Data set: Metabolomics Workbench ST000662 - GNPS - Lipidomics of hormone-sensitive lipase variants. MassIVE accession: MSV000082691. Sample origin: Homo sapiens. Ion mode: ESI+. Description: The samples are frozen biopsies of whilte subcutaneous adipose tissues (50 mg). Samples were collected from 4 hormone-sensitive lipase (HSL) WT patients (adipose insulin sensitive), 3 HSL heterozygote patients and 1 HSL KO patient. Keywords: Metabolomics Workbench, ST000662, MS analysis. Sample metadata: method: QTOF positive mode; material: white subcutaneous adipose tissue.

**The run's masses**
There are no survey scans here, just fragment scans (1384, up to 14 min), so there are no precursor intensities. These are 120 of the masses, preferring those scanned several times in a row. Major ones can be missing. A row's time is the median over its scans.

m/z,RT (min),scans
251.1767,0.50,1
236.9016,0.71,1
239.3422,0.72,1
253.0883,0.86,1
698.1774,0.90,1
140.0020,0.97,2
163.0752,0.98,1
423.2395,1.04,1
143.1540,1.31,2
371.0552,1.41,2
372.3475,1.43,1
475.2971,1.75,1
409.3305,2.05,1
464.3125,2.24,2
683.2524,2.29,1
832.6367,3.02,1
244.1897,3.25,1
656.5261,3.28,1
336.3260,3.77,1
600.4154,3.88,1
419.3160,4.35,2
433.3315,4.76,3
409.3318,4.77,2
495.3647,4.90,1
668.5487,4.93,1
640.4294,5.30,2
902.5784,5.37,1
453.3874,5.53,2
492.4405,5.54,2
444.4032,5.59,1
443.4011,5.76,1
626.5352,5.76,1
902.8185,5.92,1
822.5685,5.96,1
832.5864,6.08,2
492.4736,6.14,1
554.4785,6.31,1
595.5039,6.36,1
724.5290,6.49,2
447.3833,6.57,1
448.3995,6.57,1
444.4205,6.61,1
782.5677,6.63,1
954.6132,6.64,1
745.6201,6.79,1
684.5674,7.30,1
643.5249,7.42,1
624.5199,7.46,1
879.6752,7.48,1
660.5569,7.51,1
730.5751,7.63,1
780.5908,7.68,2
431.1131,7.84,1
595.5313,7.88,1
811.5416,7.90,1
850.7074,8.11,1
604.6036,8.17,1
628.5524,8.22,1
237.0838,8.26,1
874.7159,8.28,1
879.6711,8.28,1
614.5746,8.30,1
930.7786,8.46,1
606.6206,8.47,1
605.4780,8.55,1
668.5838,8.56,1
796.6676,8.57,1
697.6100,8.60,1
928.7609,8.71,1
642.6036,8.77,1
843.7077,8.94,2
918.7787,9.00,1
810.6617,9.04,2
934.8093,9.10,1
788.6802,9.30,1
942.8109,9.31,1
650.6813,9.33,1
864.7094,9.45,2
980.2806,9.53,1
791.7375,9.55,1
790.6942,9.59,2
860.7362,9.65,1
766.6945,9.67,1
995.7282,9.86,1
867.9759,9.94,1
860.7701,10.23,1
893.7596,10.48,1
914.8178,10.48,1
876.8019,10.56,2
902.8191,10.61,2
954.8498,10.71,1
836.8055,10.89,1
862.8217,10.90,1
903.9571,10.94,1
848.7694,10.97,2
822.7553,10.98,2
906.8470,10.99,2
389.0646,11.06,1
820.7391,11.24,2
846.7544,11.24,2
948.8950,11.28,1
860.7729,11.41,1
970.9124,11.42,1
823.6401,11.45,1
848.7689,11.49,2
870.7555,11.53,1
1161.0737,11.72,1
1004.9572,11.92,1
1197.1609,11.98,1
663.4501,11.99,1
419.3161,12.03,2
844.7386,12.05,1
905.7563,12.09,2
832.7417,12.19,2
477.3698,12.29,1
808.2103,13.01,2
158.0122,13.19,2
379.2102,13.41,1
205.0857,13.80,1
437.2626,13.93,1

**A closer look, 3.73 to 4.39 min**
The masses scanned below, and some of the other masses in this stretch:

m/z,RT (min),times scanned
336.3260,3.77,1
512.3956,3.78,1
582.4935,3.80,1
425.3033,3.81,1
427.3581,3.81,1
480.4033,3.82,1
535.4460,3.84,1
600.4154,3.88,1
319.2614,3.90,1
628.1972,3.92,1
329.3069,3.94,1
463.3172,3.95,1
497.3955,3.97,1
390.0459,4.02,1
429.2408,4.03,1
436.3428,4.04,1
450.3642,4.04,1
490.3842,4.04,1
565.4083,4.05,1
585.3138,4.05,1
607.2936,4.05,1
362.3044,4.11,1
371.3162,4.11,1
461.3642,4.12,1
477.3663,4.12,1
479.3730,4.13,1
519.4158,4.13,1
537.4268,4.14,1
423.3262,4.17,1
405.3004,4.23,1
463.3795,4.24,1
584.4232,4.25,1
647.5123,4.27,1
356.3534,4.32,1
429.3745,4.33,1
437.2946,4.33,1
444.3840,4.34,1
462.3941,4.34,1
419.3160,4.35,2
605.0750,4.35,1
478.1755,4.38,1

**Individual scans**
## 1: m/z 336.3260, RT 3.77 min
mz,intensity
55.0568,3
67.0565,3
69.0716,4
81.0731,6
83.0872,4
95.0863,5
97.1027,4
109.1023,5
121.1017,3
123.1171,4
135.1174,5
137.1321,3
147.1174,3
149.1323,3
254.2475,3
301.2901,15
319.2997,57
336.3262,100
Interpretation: The ion is C22H42NO+. Confidence 0.99.
Fragment ions: 336.3262 C22H42NO+ (precursor) | 319.2997 C22H39O+ | 301.2901 C22H37+ | 254.2475 C16H32NO+ | 149.1323 C11H17+ | 147.1174 C11H15+ | 137.1321 C10H17+ | 135.1174 C10H15+ | 123.1171 C9H15+ | 121.1017 C9H13+ | 109.1023 C8H13+ | 95.0863 C7H11+

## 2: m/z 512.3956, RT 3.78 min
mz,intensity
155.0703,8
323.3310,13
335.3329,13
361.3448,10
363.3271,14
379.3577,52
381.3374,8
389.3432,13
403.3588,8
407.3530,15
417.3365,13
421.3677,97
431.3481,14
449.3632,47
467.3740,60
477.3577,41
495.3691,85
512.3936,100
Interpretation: C29H54NO6+; most likely C29H50O6 as [M+NH4]+. No structure assigned. Confidence 0.88.
Fragment ions: 512.3936 C29H54NO6+ (precursor) | 495.3691 C29H51O6+ | 477.3577 C29H49O5+ | 467.3740 C28H51O5+ | 449.3632 C28H49O4+ | 421.3677 C27H49O3+ | 417.3365 C27H45O3+ | 407.3530 C26H47O3+ | 403.3588 C27H47O2+ | 389.3432 C26H45O2+ | 381.3374 C24H45O3+ | 379.3577 C25H47O2+ | 363.3271 C24H43O2+ | 361.3448 C25H45O+ | 335.3329 C23H43O+ | 323.3310 C22H43O+ | 155.0703 C8H11O3+

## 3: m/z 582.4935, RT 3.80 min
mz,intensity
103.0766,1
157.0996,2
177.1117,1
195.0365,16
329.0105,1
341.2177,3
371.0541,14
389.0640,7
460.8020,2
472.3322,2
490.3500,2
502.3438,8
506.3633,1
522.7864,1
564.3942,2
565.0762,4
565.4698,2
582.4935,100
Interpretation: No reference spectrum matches. No confident formula. Losses from the precursor: NH3 to 565.4698. By mass alone: 103.0766 C5H11O2+.

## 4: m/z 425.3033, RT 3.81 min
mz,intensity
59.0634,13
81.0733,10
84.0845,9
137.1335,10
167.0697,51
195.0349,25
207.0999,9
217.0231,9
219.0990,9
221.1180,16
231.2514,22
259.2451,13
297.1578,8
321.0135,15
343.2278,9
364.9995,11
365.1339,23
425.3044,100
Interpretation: Tentative composition C28H41O3+. A better scan would help confirm this.

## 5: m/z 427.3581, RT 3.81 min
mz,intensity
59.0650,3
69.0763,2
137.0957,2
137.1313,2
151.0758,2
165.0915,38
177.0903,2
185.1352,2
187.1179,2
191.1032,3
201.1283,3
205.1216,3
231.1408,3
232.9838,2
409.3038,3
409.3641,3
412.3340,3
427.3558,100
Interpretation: C29H47O2+; most likely C29H46O2 as [M+H]+. No structure assigned. Confidence 0.85. Class: Prenol lipids.
Structure candidates for C29H46O2 [M+H]+, most likely first: CC(C)=CCCC(C)=CCCC(C)CCCC1(C)CCc2c(C)c(O)c(C)c(C)c2O1 0.23 | Cc1c(C)c2c(c(C)c1O)CCC(C)(CCCC(C)CC=CC(C)C=CCC(C)C)O2 0.13 | C=CC(C(C)CCC=C(C)CCCC(C)C)C1(C)CCc2c(C)c(O)c(C)c(C)c2O1 0.11 | none of these 0.53
Fragment ions: 427.3558 C29H47O2+ (precursor) | 205.1216 C13H17O2+ | 201.1283 C14H17O+ | 177.0903 C11H13O2+ | 165.0915 C10H13O2+ | 151.0758 C9H11O2+ | 137.0957 C9H13O+

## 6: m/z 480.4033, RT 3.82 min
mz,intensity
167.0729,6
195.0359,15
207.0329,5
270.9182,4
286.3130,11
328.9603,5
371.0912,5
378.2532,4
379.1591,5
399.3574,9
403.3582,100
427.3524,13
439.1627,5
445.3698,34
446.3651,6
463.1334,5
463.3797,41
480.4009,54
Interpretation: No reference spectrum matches. Tentative formulas, best first: C29H54NO4+, score 0.63. If C29H54NO4+: fragments: 463.3797 C29H51O4+, 446.3651 C28H48NO3+, 445.3698 C29H49O3+, 403.3582 C27H47O2+.

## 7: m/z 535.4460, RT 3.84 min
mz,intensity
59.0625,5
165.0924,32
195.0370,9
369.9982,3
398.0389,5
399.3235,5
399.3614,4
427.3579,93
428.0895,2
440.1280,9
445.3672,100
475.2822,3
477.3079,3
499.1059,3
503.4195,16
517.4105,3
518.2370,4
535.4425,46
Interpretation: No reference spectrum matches. Tentative formulas, best first: C32H59N2O4+, score 0.49. Losses from the precursor: CH4O to 503.4195. By mass alone: 165.0924 C10H13O2+.

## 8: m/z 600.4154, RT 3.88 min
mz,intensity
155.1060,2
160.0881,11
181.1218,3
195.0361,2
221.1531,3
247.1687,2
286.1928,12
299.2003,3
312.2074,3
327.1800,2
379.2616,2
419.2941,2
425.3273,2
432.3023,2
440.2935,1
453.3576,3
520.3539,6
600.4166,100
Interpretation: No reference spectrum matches. No confident formula.

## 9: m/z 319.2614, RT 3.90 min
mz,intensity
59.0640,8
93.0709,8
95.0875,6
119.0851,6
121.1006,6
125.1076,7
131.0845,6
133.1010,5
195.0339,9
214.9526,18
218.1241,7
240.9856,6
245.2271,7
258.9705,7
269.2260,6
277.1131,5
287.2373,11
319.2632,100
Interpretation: The ion is C19H36NaO2+. This ion alone may not settle the call.

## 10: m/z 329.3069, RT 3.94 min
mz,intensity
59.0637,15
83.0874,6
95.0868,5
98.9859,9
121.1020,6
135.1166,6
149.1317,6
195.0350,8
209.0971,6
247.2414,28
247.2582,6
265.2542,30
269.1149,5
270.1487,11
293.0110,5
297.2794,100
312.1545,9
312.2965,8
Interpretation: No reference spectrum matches. Tentative formulas, best first: C20H41O3+, score 0.53. The first would be C20H40O3 as [M+H]+. If C20H41O3+: assigned ions: 297.2794 C19H37O2+, 265.2542 C18H33O+, 247.2414 C18H31+, 149.1317 C11H17+, 135.1166 C10H15+, 121.1020 C9H13+, 95.0868 C7H11+. Losses from the precursor: CH4O to 297.2794.

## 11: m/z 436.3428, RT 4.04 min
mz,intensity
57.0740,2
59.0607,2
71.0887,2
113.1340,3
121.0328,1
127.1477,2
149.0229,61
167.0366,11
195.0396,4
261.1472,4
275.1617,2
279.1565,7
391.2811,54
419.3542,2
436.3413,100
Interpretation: Tentative composition C26H46NO4+. The call may need more than this one scan.

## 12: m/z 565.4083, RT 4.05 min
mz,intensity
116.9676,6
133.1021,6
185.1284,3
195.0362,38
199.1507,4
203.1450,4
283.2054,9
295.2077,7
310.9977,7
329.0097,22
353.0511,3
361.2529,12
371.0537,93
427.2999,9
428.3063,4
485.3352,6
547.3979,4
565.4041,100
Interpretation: Tentative composition C40H53O2+. Some main peaks are unassigned, so the spectrum may be mixed.

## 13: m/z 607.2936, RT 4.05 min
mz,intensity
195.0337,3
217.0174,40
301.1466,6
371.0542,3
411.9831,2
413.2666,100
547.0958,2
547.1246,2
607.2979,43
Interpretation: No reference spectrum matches. Tentative formulas, best first: C32H47O9S+, score 0.14.

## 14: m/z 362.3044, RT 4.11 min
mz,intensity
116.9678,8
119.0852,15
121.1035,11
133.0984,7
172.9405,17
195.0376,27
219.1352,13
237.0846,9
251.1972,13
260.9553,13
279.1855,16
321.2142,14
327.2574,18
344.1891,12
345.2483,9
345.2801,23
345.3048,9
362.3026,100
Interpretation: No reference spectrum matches. No confident formula. By mass alone: 119.0852 C9H11+.

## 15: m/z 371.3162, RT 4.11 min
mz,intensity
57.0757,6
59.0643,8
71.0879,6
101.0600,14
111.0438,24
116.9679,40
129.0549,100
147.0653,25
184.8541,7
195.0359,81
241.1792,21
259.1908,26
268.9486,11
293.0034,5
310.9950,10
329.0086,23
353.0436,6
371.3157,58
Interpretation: [M+H]+ of C22H42O4, probably Di(2-ethylhexyl) adipate, CCCCC(CC)COC(=O)CCCCC(=O)OCC(CC)CCCC. Confidence 0.74. Class: Fatty Acyls.
Structure candidates for C22H42O4 [M+H]+, most likely first: Di(2-ethylhexyl) adipate, CCCCC(CC)COC(=O)CCCCC(=O)OCC(CC)CCCC 0.74 | Dioctyl adipate, CCCCCCCCOC(=O)CCCCC(=O)OCCCCCCCC 0.05 | none of these 0.21
Fragment ions: 371.3157 C22H43O4+ (precursor) | 259.1908 C14H27O4+ | 241.1792 C14H25O3+ | 147.0653 C6H11O4+ | 129.0549 C6H9O3+ | 111.0438 C6H7O2+ | 101.0600 C5H9O2+

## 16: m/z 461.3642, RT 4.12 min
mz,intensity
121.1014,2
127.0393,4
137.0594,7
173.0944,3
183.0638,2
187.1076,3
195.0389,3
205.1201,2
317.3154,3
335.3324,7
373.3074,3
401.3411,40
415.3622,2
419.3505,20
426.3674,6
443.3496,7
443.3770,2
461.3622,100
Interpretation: The ion is C29H49O4+. Confidence 0.97.
Fragment ions: 461.3622 C29H49O4+ (precursor) | 443.3496 C29H47O3+ | 419.3505 C27H47O3+ | 401.3411 C27H45O2+ | 335.3324 C23H43O+ | 137.0594 C8H9O2+ | 127.0393 C6H7O3+ | 121.1014 C9H13+

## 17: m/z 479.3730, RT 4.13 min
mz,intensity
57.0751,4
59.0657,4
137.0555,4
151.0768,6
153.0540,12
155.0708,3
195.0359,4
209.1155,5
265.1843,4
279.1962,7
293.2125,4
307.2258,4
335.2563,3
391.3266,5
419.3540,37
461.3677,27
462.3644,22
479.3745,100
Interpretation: The ion is C29H51O5+. This ion alone may not settle the call.

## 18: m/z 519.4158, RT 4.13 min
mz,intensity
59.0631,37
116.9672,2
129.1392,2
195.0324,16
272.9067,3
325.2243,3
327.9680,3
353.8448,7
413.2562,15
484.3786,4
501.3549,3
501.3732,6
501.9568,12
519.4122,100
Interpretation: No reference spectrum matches. No confident formula. Losses from the precursor: H2O + NH3 to 484.3786. By mass alone: 129.1392 C7H17N2+.

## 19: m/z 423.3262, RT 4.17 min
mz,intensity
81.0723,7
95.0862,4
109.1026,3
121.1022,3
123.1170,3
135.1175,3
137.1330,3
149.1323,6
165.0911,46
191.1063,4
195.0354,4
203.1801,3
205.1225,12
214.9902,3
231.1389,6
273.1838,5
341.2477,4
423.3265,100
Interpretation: The ion is C29H43O2+. Confidence 1.00. Class: Prenol lipids.
Fragment ions: 423.3265 C29H43O2+ (precursor) | 341.2477 C23H33O2+ | 273.1838 C18H25O2+ | 231.1389 C15H19O2+ | 205.1225 C13H17O2+ | 203.1801 C15H23+ | 191.1063 C12H15O2+ | 165.0911 C10H13O2+ | 149.1323 C11H17+ | 137.1330 C10H17+ | 135.1175 C10H15+ | 123.1170 C9H15+ | 121.1022 C9H13+ | 95.0862 C7H11+

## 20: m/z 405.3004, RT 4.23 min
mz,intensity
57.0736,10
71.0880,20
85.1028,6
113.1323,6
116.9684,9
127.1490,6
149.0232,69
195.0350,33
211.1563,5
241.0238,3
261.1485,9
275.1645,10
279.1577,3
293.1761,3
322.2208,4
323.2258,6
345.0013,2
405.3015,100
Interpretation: C25H41O4+; most likely C25H40O4 as [M+H]+. No structure assigned. A better scan would help confirm this. Confidence 0.81.
Structure candidates for C25H40O4 [M+H]+, most likely first: 2-O-(6-methylheptyl) 1-O-nonyl benzene-1,2-dicarboxylate, CCCCCCCCCOC(=O)c1ccccc1C(=O)OCCCCCC(C)C 0.08 | 2-(14-methylhexadecoxycarbonyl)benzoic acid, CCC(C)CCCCCCCCCCCCCOC(=O)c1ccccc1C(=O)O 0.05 | 2-O-nonan-2-yl 1-O-octyl benzene-1,2-dicarboxylate, CCCCCCCCOC(=O)c1ccccc1C(=O)OC(C)CCCCCCC 0.04 | 2-O-nonyl 1-O-octyl benzene-1,2-dicarboxylate, CCCCCCCCCOC(=O)c1ccccc1C(=O)OCCCCCCCC 0.03 | none of these 0.80
Fragment ions: 405.3015 C25H41O4+ (precursor) | 293.1761 C17H25O4+ | 279.1577 C16H23O4+ | 275.1645 C17H23O3+ | 261.1485 C16H21O3+ | 149.0232 C8H5O3+ | 127.1490 C9H19+ | 113.1323 C8H17+

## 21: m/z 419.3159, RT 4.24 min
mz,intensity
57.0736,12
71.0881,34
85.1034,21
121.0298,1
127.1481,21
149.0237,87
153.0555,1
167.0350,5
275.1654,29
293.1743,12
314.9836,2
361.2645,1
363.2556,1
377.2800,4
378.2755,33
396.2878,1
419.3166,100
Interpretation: Likely Diisononyl phthalate, CC(C)CCCCCCOC(=O)c1ccccc1C(=O)OCCCCCCC(C)C or a close isomer (C26H42O4, [M+H]+). Confidence 0.87. Class: Benzene and substituted derivatives.
Structure candidates for C26H42O4 [M+H]+, most likely first: Diisononyl phthalate, CC(C)CCCCCCOC(=O)c1ccccc1C(=O)OCCCCCCC(C)C 0.42 | Bis(3,5,5-trimethylhexyl) phthalate, CC(CCOC(=O)c1ccccc1C(=O)OCCC(C)CC(C)(C)C)CC(C)(C)C 0.08 | none of these 0.50
Fragment ions: 419.3166 C26H43O4+ (precursor) | 378.2755 C23H38O4+• | 293.1743 C17H25O4+ | 275.1654 C17H23O3+ | 167.0350 C8H7O4+ | 149.0237 C8H5O3+ | 127.1481 C9H19+

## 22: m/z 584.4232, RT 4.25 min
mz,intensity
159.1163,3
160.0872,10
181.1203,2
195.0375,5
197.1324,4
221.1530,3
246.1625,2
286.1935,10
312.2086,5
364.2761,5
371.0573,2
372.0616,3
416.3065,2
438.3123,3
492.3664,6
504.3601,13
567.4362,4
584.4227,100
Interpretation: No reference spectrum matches. No confident formula.

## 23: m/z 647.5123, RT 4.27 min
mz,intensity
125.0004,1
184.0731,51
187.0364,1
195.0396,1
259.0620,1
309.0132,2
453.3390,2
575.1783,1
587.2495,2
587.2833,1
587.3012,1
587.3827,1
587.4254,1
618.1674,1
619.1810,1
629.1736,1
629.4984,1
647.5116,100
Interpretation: SM 30:1;O2, C35H71N2O6P, [M+H]+; sphingomyelin by its class-specific fragments.
Fragment ions: 647.5116 C35H72N2O6P+ (precursor) | 184.0731 C5H15NO4P+

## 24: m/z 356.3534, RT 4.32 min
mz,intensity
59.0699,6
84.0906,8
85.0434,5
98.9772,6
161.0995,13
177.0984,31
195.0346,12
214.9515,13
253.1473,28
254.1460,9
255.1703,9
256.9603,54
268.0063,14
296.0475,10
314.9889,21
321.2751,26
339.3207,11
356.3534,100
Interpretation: Tentative composition C22H46NO2+.

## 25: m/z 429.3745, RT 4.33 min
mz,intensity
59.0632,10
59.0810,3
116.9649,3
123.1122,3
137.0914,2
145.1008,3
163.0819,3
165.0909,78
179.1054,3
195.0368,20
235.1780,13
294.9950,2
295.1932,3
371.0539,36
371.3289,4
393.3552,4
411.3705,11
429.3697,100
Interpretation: Tentative composition C29H49O2+. May be an in-source fragment.

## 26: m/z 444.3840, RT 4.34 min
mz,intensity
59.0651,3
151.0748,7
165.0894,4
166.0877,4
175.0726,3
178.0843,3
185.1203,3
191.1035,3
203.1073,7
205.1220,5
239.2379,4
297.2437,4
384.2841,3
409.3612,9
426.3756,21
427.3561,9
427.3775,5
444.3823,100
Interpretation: The ion is C29H50NO2+. Confidence 0.92.
Fragment ions: 444.3823 C29H50NO2+ (precursor) | 427.3561 C29H47O2+ | 426.3756 C29H48NO+ | 297.2437 C21H31N+• | 239.2379 C16H31O+ | 205.1220 C13H17O2+ | 203.1073 C13H15O2+ | 185.1203 C13H15N+• | 166.0877 C9H12NO2+ | 151.0748 C9H11O2+

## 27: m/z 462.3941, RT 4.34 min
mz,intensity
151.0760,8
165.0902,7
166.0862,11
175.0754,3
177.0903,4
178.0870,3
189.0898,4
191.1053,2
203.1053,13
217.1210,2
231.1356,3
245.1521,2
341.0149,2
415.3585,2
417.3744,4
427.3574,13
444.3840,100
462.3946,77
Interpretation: Tentative composition C29H52NO3+. Confidence 0.67.
Fragment ions: 462.3946 C29H52NO3+ (precursor) | 444.3840 C29H50NO2+ | 427.3574 C29H47O2+ | 177.0903 C11H13O2+ | 166.0862 C9H12NO2+ | 165.0902 C10H13O2+ | 151.0760 C9H11O2+

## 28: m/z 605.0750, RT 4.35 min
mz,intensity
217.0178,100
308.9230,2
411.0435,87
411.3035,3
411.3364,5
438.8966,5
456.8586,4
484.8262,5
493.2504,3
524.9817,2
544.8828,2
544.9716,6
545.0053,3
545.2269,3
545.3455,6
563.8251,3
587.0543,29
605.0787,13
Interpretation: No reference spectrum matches. Tentative formulas, best first: C26H21O17+, score 0.10.

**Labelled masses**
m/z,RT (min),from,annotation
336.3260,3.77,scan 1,C22H42NO+
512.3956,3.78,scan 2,probably C29H50O6 [M+NH4]+
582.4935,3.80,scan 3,unlabelled
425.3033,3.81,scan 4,tentatively C28H41O3+
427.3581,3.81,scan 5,probably C29H46O2 [M+H]+
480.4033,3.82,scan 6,unlabelled
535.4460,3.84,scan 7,unlabelled
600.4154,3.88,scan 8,unlabelled
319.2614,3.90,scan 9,probably C19H36NaO2+
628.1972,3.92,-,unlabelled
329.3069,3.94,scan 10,unlabelled
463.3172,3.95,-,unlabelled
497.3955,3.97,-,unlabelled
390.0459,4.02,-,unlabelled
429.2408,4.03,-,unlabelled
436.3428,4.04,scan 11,tentatively C26H46NO4+
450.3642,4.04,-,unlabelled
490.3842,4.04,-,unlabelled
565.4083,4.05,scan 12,tentatively C40H53O2+ (the spectrum may be mixed)
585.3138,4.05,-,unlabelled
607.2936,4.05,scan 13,unlabelled
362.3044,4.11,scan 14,unlabelled
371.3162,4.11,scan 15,"likely Di(2-ethylhexyl) adipate, C22H42O4 [M+H]+, usually a lab contaminant"
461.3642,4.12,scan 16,C29H49O4+
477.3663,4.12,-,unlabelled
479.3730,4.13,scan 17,probably C29H51O5+
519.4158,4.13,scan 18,unlabelled
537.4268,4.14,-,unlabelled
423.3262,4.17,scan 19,C29H43O2+
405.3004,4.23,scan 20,probably C25H40O4 [M+H]+
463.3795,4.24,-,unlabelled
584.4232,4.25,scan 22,unlabelled
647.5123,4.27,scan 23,"SM 30:1;O2, C35H71N2O6P [M+H]+"
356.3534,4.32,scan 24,tentatively C22H46NO2+
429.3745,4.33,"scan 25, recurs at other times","tentatively C29H49O2+ (perhaps background, or a peak's tail)"
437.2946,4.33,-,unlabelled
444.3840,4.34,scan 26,C29H50NO2+
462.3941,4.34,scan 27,tentatively C29H52NO3+
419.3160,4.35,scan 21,"likely Diisononyl phthalate or an isomer, C26H42O4 [M+H]+, usually a lab contaminant"
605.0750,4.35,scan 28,unlabelled
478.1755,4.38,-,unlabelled